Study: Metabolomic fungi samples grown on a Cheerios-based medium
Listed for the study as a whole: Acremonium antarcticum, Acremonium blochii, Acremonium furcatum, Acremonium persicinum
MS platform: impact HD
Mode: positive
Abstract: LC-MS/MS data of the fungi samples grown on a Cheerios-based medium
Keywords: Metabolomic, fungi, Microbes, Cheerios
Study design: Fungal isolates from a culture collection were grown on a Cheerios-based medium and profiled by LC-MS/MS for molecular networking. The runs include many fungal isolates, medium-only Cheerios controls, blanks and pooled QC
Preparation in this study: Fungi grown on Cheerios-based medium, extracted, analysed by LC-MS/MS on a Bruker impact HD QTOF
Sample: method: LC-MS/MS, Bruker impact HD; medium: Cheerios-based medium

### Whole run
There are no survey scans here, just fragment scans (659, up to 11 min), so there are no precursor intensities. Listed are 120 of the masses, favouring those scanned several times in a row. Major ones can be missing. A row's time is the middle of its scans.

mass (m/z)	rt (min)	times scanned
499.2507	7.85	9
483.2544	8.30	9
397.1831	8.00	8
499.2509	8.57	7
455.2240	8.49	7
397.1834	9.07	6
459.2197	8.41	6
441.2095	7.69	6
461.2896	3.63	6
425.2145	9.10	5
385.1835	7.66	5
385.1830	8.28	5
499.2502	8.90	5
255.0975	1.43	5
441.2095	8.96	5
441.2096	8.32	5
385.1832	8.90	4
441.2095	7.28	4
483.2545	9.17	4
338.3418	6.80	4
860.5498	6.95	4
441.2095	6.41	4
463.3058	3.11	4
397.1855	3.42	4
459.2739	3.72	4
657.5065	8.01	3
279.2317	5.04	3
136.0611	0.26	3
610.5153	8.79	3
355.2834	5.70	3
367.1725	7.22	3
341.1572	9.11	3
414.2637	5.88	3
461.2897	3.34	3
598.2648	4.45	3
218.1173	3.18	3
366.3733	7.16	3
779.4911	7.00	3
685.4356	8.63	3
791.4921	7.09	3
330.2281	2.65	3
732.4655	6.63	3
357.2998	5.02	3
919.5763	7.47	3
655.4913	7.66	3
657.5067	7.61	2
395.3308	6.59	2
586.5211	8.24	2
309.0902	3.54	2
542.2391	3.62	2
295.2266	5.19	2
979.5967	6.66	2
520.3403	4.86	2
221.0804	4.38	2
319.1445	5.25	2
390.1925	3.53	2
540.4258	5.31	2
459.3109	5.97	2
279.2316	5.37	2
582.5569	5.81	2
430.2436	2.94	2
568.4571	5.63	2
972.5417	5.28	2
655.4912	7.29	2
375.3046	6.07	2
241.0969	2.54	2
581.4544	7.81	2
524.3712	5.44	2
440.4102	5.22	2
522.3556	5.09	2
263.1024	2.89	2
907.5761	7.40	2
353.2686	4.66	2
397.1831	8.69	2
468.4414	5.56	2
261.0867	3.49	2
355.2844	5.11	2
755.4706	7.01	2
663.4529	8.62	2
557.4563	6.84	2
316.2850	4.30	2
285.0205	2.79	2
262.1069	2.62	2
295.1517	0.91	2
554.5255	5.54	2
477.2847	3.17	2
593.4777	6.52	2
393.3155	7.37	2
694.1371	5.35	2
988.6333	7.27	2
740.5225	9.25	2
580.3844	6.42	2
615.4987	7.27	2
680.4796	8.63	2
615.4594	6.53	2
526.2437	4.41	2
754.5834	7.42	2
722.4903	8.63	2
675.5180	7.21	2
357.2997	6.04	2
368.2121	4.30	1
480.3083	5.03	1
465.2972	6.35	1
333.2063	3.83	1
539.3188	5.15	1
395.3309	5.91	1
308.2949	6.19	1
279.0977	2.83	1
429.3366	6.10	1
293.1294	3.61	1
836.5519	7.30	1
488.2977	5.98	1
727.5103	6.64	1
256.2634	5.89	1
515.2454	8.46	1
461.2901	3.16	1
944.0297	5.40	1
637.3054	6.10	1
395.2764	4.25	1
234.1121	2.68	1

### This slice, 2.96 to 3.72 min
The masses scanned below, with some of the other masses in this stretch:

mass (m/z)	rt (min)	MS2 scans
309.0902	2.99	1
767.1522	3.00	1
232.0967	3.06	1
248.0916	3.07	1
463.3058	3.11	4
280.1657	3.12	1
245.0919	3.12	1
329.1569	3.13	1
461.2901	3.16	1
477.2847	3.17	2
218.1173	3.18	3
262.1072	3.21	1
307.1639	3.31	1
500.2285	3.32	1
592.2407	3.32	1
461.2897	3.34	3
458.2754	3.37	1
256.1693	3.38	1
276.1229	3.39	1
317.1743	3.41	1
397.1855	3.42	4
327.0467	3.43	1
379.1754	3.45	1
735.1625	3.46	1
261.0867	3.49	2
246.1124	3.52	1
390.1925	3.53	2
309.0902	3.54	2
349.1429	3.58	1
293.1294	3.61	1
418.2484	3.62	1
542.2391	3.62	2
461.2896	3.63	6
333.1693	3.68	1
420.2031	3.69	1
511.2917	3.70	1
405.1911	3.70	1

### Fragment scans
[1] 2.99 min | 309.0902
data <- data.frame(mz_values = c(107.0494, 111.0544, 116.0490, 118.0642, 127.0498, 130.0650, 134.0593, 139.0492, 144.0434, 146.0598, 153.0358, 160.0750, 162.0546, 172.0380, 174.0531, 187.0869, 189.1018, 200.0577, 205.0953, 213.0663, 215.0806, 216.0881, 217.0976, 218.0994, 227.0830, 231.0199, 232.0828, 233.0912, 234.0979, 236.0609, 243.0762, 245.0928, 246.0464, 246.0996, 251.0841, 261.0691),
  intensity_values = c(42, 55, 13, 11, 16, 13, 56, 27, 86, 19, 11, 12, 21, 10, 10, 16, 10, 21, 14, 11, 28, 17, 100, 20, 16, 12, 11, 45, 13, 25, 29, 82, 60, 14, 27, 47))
Likely formula C14H16N2O4S ([M+H]+, ion C14H17N2O4S+).
Chance of each structure for C14H16N2O4S [M+H]+: 21% Colletopiperazine, CSC1(CO)C(=O)N2c3c(O)cccc3CC2C(=O)N1C; 79% none of these
Peak formulas, by exact mass: 261.0691 C13H13N2O2S+; 251.0841 C12H15N2O2S+; 246.0996 C13H14N2O3+•; 243.0762 C13H11N2O3+; 236.0609 C11H12N2O2S+•; 234.0979 C12H14N2O3+•; 233.0912 C12H13N2O3+; 232.0828 C12H12N2O3+•; 227.0830 C10H15N2O2S+; 216.0881 C12H12N2O2+•; 215.0806 C12H11N2O2+; 200.0577 C11H8N2O2+•; 189.1018 C11H13N2O+; 172.0380 C10H6NO2+; 162.0546 C9H8NO2+; 160.0750 C10H10NO+; 153.0358 C8H9OS+; 146.0598 C9H8NO+; 144.0434 C9H6NO+; 139.0492 C6H7N2O2+; 134.0593 C8H8NO+; 130.0650 C9H8N+; 127.0498 C5H7N2O2+; 118.0642 C8H8N+; 116.0490 C8H6N+; 111.0544 C5H7N2O+; 107.0494 C7H7O+

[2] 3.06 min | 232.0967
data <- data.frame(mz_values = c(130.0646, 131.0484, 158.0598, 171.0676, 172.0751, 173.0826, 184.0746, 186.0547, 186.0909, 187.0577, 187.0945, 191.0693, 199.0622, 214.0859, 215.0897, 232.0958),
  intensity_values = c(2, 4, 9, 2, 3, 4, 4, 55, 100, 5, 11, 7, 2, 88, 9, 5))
Ion formula probably C13H14NO3+.
Peak formulas, by exact mass: 232.0958 C13H14NO3+ (precursor); 214.0859 C13H12NO2+; 191.0693 C11H11O3+; 186.0909 C12H12NO+; 186.0547 C11H8NO2+; 158.0598 C10H8NO+; 131.0484 C9H7O+

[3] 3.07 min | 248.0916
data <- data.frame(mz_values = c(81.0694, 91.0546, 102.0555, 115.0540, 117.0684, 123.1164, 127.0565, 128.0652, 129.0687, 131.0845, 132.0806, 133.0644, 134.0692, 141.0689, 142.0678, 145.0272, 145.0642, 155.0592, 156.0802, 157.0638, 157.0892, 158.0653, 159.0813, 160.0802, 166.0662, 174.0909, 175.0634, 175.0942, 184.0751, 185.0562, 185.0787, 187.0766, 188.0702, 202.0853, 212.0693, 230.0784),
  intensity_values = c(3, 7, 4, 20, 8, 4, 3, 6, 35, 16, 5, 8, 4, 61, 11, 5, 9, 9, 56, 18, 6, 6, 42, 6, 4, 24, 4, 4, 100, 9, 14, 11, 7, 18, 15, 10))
Level 4: C13H14NO4+.
Peak formulas, by exact mass: 212.0693 C13H10NO2+; 202.0853 C12H12NO2+; 188.0702 C11H10NO2+; 184.0751 C12H10NO+; 174.0909 C11H12NO+; 157.0638 C11H9O+; 156.0802 C11H10N+; 145.0642 C10H9O+; 145.0272 C9H5O2+; 141.0689 C11H9+; 133.0644 C9H9O+; 132.0806 C9H10N+; 131.0845 C10H11+; 129.0687 C10H9+; 117.0684 C9H9+; 115.0540 C9H7+; 91.0546 C7H7+

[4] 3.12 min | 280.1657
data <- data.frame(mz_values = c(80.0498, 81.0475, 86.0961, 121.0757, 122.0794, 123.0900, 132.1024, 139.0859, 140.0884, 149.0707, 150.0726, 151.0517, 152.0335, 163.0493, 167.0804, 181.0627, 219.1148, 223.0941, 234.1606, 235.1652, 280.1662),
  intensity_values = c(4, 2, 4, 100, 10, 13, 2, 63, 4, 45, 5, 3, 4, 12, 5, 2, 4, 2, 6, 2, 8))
Likely formula C14H21N3O3 ([M+H]+, ion C14H22N3O3+). Class: Carboxylic acids and derivatives.
Chance of each structure for C14H21N3O3 [M+H]+: 6% Cc1nc(C)c(C(=O)NC(CC(C)C)C(=O)O)nc1C; 4% CCC(C)C(NC(=O)c1nc(C)c(C)nc1C)C(=O)O; 90% none of these
Peak formulas, by exact mass: 280.1662 C14H22N3O3+ (precursor); 167.0804 C8H11N2O2+; 163.0493 C8H7N2O2+; 152.0335 C7H6NO3+; 149.0707 C8H9N2O+; 139.0859 C7H11N2O+; 121.0757 C7H9N2+

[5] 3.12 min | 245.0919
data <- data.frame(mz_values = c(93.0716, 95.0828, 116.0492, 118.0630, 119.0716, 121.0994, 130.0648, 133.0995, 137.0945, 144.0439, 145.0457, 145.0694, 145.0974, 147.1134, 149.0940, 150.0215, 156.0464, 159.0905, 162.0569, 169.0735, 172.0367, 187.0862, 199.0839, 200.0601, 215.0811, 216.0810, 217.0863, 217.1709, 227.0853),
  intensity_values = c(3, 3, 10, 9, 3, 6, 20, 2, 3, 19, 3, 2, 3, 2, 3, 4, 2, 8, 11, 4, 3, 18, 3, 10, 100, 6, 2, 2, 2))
Likely formula C13H12N2O3 ([M+H]+, ion C13H13N2O3+).
Peak formulas, by exact mass: 215.0811 C12H11N2O2+; 187.0862 C11H11N2O+; 159.0905 C10H11N2+; 144.0439 C9H6NO+; 130.0648 C9H8N+; 116.0492 C8H6N+

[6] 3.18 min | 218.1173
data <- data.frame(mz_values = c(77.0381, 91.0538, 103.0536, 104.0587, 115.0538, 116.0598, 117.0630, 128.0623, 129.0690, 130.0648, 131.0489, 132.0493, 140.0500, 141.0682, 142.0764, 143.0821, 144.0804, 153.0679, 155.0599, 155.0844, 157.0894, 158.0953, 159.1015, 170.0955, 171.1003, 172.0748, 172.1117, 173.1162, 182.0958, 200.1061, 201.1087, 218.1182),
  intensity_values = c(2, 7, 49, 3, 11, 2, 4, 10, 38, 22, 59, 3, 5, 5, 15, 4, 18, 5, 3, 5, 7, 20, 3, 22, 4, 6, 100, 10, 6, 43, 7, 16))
Level 3: related to the [M+H]+ ion of 2-hydroxy-1-phenyl-5,6,7,8-tetrahydropyrrolizin-3-one, O=C1C(=O)N2CCCC2C1c1ccccc1, with +H2 (+2.0157 Da). That gives C13H15NO2 ([M+H]+). The link is tentative.
Peak formulas, by exact mass: 218.1182 C13H16NO2+ (precursor); 200.1061 C13H14NO+; 172.1117 C12H14N+; 172.0748 C11H10NO+; 170.0955 C12H12N+; 158.0953 C11H12N+; 155.0844 C12H11+; 144.0804 C10H10N+; 131.0489 C9H7O+; 130.0648 C9H8N+; 129.0690 C10H9+; 128.0623 C10H8+•; 115.0538 C9H7+; 103.0536 C8H7+; 91.0538 C7H7+

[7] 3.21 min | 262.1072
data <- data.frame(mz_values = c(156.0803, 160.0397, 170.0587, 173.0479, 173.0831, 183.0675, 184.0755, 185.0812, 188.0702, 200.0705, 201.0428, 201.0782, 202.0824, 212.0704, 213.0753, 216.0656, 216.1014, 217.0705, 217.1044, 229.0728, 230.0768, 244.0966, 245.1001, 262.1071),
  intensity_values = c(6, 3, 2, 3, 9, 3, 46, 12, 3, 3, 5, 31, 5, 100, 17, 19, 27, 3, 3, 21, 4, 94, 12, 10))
Formula C14H15NO4 ([M+H]+), rings plus double bonds: 8. No structure assigned.
Peak formulas, by exact mass: 262.1071 C14H16NO4+ (precursor); 244.0966 C14H14NO3+; 229.0728 C13H11NO3+•; 216.1014 C13H14NO2+; 216.0656 C12H10NO3+; 212.0704 C13H10NO2+; 201.0782 C12H11NO2+•; 184.0755 C12H10NO+; 156.0803 C11H10N+

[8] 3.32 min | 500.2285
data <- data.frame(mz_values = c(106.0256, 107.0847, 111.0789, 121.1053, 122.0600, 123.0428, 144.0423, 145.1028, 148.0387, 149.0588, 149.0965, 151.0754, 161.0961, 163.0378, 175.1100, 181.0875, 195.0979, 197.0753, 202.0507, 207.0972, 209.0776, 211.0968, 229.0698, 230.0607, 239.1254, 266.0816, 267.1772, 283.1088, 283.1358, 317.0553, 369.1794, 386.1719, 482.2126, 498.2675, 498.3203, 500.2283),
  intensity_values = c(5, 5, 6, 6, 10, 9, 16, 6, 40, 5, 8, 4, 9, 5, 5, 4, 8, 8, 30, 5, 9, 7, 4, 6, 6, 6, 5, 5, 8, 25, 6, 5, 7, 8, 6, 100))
Fragments with one fitting formula: 151.0754 C9H11O2+, 122.0600 C7H8NO+, 107.0847 C8H11+.

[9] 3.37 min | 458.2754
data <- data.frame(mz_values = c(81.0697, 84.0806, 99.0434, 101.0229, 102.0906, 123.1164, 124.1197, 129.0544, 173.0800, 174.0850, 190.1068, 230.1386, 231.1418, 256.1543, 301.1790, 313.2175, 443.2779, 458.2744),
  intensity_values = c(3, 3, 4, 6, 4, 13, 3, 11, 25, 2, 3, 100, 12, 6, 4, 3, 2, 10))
Likely formula C23H39NO8 ([M+H]+, ion C23H40NO8+).
Chance of each structure for C23H39NO8 [M+H]+: 22% CCOC(=O)CCC(=O)OCCN1C(C)(C)CC(OC(=O)CCC(=O)OCC)CC1(C)C (in silico); 78% none of these
Peak formulas, by exact mass: 458.2744 C23H40NO8+ (precursor); 256.1543 C13H22NO4+; 230.1386 C11H20NO4+; 173.0800 C8H13O4+; 129.0544 C6H9O3+; 123.1164 C9H15+; 102.0906 C5H12NO+; 101.0229 C4H5O3+; 99.0434 C5H7O2+

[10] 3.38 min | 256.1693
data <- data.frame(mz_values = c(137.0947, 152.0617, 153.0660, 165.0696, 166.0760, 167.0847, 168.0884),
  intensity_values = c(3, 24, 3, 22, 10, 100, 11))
Ion formula C17H22NO+; adduct and structure open.
Peak formulas, by exact mass: 167.0847 C13H11+; 166.0760 C13H10+•; 152.0617 C12H8+•

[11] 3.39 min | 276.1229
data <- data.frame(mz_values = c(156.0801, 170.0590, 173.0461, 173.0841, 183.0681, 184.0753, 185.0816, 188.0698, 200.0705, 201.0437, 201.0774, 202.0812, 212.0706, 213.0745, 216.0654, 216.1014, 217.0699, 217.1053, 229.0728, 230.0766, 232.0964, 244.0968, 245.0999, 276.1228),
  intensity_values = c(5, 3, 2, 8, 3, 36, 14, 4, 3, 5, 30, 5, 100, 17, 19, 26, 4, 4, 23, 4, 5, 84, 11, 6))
Ion C15H18NO4+; neutral C15H17NO4, RDBE 8; structure open.
Peak formulas, by exact mass: 276.1228 C15H18NO4+ (precursor); 244.0968 C14H14NO3+; 232.0964 C13H14NO3+; 229.0728 C13H11NO3+•; 216.1014 C13H14NO2+; 216.0654 C12H10NO3+; 212.0706 C13H10NO2+; 201.0774 C12H11NO2+•; 184.0753 C12H10NO+; 156.0801 C11H10N+

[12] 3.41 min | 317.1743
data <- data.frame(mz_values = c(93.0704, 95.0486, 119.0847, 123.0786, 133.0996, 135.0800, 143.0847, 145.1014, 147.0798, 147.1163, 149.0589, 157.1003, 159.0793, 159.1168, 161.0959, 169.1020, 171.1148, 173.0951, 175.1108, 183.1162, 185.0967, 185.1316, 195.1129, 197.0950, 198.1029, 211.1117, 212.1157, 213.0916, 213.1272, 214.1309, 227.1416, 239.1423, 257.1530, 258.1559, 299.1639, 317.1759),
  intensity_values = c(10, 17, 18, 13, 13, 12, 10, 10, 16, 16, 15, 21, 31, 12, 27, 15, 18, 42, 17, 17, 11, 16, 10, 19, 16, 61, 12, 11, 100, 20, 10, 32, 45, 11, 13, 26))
Ion formula C19H25O4+; adduct and structure open.
Peak formulas, by exact mass: 317.1759 C19H25O4+ (precursor); 299.1639 C19H23O3+; 257.1530 C17H21O2+; 239.1423 C17H19O+; 227.1416 C16H19O+; 213.1272 C15H17O+; 211.1117 C15H15O+; 198.1029 C14H14O+•; 197.0950 C14H13O+; 185.1316 C14H17+; 183.1162 C14H15+; 175.1108 C12H15O+; 173.0951 C12H13O+; 161.0959 C11H13O+; 159.1168 C12H15+; 159.0793 C11H11O+; 157.1003 C12H13+; 149.0589 C9H9O2+; 147.1163 C11H15+; 147.0798 C10H11O+; 145.1014 C11H13+; 143.0847 C11H11+; 135.0800 C9H11O+; 119.0847 C9H11+; 95.0486 C6H7O+; 93.0704 C7H9+

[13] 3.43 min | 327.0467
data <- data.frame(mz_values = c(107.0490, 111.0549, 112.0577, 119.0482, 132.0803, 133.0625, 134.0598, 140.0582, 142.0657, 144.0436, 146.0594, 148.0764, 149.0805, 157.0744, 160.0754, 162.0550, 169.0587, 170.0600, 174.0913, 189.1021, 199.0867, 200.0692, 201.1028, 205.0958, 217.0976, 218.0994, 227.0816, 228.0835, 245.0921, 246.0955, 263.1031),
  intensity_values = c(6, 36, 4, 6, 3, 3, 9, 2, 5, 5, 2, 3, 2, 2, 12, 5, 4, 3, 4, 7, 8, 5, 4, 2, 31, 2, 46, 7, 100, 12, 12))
Level 3: C13H14N2O4S2 | [M+H]+ | Gliotoxin or isomer | CN1C(=O)C23CC4=CC=CC(O)C4N2C(=O)C1(CO)SS3.
Peak formulas, by exact mass: 245.0921 C13H13N2O3+; 227.0816 C13H11N2O2+; 200.0692 C12H10NO2+; 199.0867 C12H11N2O+; 189.1021 C11H13N2O+; 174.0913 C11H12NO+; 170.0600 C11H8NO+; 162.0550 C9H8NO2+; 160.0754 C10H10NO+; 146.0594 C9H8NO+; 144.0436 C9H6NO+; 134.0598 C8H8NO+; 132.0803 C9H10N+; 119.0482 C8H7O+; 111.0549 C5H7N2O+; 107.0490 C7H7O+

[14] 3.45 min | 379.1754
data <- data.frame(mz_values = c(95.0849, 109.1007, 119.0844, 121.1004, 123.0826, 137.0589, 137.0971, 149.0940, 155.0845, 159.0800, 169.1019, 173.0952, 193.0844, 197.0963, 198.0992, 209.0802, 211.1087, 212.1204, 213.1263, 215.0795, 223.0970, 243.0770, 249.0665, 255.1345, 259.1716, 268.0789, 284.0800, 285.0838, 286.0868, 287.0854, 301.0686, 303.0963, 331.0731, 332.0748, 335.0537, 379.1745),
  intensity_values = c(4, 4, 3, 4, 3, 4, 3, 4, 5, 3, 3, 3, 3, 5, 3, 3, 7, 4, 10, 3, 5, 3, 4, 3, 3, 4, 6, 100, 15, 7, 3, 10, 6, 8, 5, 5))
Ion formula C20H27O7+; adduct and structure open. This scan alone may not settle the call. Much of the strong signal is not assigned to this ion.

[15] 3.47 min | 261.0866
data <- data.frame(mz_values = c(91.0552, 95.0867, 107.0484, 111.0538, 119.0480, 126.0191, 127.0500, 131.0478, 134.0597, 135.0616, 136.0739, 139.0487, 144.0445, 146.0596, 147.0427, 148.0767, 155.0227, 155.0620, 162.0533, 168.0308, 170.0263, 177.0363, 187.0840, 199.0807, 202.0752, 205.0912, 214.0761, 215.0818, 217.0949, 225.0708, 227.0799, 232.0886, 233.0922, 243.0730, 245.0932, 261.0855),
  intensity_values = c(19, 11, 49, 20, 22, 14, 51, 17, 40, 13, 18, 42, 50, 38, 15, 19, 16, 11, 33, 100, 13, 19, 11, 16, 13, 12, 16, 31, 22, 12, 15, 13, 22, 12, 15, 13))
Ion formula probably C13H13N2O4+.
Peak formulas, by exact mass: 261.0855 C13H13N2O4+ (precursor); 233.0922 C12H13N2O3+; 162.0533 C9H8NO2+; 147.0427 C9H7O2+; 146.0596 C9H8NO+; 144.0445 C9H6NO+; 139.0487 C6H7N2O2+; 134.0597 C8H8NO+; 131.0478 C9H7O+; 127.0500 C5H7N2O2+; 119.0480 C8H7O+; 107.0484 C7H7O+

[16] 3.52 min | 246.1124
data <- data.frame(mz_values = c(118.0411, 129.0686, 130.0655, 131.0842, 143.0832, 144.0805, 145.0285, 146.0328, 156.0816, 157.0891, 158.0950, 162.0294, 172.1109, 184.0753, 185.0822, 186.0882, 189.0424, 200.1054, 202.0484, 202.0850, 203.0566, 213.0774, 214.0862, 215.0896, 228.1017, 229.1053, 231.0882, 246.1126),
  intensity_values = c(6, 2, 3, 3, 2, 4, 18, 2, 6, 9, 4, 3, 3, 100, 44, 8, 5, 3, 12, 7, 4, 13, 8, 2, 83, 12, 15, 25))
Precursor ion composition C14H16NO3+; no structure assigned.
Peak formulas, by exact mass: 246.1126 C14H16NO3+ (precursor); 231.0882 C13H13NO3+•; 228.1017 C14H14NO2+; 214.0862 C13H12NO2+; 213.0774 C13H11NO2+•; 202.0850 C12H12NO2+; 202.0484 C11H8NO3+; 185.0822 C12H11NO+•; 184.0753 C12H10NO+; 145.0285 C9H5O2+; 144.0805 C10H10N+

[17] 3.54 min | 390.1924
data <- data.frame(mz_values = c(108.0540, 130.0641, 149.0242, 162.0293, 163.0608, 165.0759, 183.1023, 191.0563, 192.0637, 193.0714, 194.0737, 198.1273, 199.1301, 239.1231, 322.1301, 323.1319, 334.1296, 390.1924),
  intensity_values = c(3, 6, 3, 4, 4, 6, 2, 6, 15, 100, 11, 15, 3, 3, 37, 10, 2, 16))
Level 2: Roquefortine C | C22H23N5O2 | [M+H]+ | C=CC(C)(C)C12CC3C(O)=NC(=Cc4cnc[nH]4)C(=O)N3C1Nc1ccccc12.
Peak formulas, by exact mass: 390.1924 C22H24N5O2+ (precursor); 334.1296 C18H16N5O2+; 198.1273 C14H16N+; 193.0714 C8H9N4O2+; 192.0637 C8H8N4O2+•; 191.0563 C8H7N4O2+; 165.0759 C7H9N4O+; 163.0608 C7H7N4O+; 162.0293 C7H4N3O2+; 130.0641 C9H8N+

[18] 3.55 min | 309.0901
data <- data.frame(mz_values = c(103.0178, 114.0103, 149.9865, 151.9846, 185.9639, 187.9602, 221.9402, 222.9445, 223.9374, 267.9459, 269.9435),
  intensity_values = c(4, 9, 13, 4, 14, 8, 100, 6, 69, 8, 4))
Ion formula C14H17N2O4S+; adduct and structure open. This scan alone may not settle the call. Much of the strong signal is not assigned to this ion.

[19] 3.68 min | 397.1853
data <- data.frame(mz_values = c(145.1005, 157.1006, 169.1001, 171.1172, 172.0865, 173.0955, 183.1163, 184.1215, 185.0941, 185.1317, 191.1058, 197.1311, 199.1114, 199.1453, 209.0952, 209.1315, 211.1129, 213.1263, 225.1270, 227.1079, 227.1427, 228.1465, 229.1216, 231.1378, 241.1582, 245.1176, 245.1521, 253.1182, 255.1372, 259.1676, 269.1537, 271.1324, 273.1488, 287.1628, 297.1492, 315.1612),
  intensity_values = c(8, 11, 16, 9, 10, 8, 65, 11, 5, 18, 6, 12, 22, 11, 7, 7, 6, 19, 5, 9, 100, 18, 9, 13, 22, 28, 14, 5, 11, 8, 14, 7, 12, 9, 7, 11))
Likely formula C20H28O8 ([M+H]+, ion C20H29O8+).
Peak formulas, by exact mass: 287.1628 C18H23O3+; 271.1324 C17H19O3+; 269.1537 C18H21O2+; 259.1676 C17H23O2+; 255.1372 C17H19O2+; 245.1521 C16H21O2+; 241.1582 C17H21O+; 231.1378 C15H19O2+; 229.1216 C15H17O2+; 227.1427 C16H19O+; 213.1263 C15H17O+; 209.1315 C16H17+; 209.0952 C15H13O+; 199.1114 C14H15O+; 197.1311 C15H17+; 191.1058 C12H15O2+; 185.1317 C14H17+; 183.1163 C14H15+; 173.0955 C12H13O+; 172.0865 C12H12O+•; 169.1001 C13H13+; 157.1006 C12H13+; 145.1005 C11H13+

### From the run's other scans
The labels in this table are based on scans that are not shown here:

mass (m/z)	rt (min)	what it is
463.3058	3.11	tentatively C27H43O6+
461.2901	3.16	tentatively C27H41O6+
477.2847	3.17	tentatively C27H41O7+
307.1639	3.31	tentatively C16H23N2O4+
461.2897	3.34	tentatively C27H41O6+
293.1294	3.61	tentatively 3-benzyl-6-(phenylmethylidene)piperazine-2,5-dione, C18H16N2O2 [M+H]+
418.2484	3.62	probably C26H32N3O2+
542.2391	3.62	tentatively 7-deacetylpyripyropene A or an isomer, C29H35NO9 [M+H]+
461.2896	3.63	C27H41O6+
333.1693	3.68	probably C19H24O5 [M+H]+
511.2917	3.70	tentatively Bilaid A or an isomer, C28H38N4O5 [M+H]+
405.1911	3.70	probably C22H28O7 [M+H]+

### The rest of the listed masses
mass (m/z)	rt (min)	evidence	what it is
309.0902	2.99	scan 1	probably C14H16N2O4S [M+H]+
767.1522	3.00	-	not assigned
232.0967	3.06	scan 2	tentatively C13H14NO3+
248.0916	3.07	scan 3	C13H14NO4+
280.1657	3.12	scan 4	probably C14H21N3O3 [M+H]+
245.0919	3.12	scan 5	probably C13H12N2O3 [M+H]+
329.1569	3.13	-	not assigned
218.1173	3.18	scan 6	probably C13H15NO2 [M+H]+
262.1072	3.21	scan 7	probably C14H15NO4 [M+H]+
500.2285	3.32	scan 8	not assigned
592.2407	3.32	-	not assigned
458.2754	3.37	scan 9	probably C23H39NO8 [M+H]+
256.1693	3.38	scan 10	C17H22NO+
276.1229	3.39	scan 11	C15H18NO4+
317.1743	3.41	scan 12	C19H25O4+
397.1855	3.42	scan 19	probably C20H28O8 [M+H]+
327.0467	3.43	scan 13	tentatively Gliotoxin or an isomer, C13H14N2O4S2 [M+H]+
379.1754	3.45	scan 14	probably C20H27O7+ (the spectrum may be mixed)
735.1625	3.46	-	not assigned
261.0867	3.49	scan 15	tentatively C13H13N2O4+
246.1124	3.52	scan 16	C14H16NO3+
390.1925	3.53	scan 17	putatively Roquefortine C, C22H23N5O2 [M+H]+
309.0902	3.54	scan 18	probably C14H17N2O4S+ (the spectrum may be mixed)
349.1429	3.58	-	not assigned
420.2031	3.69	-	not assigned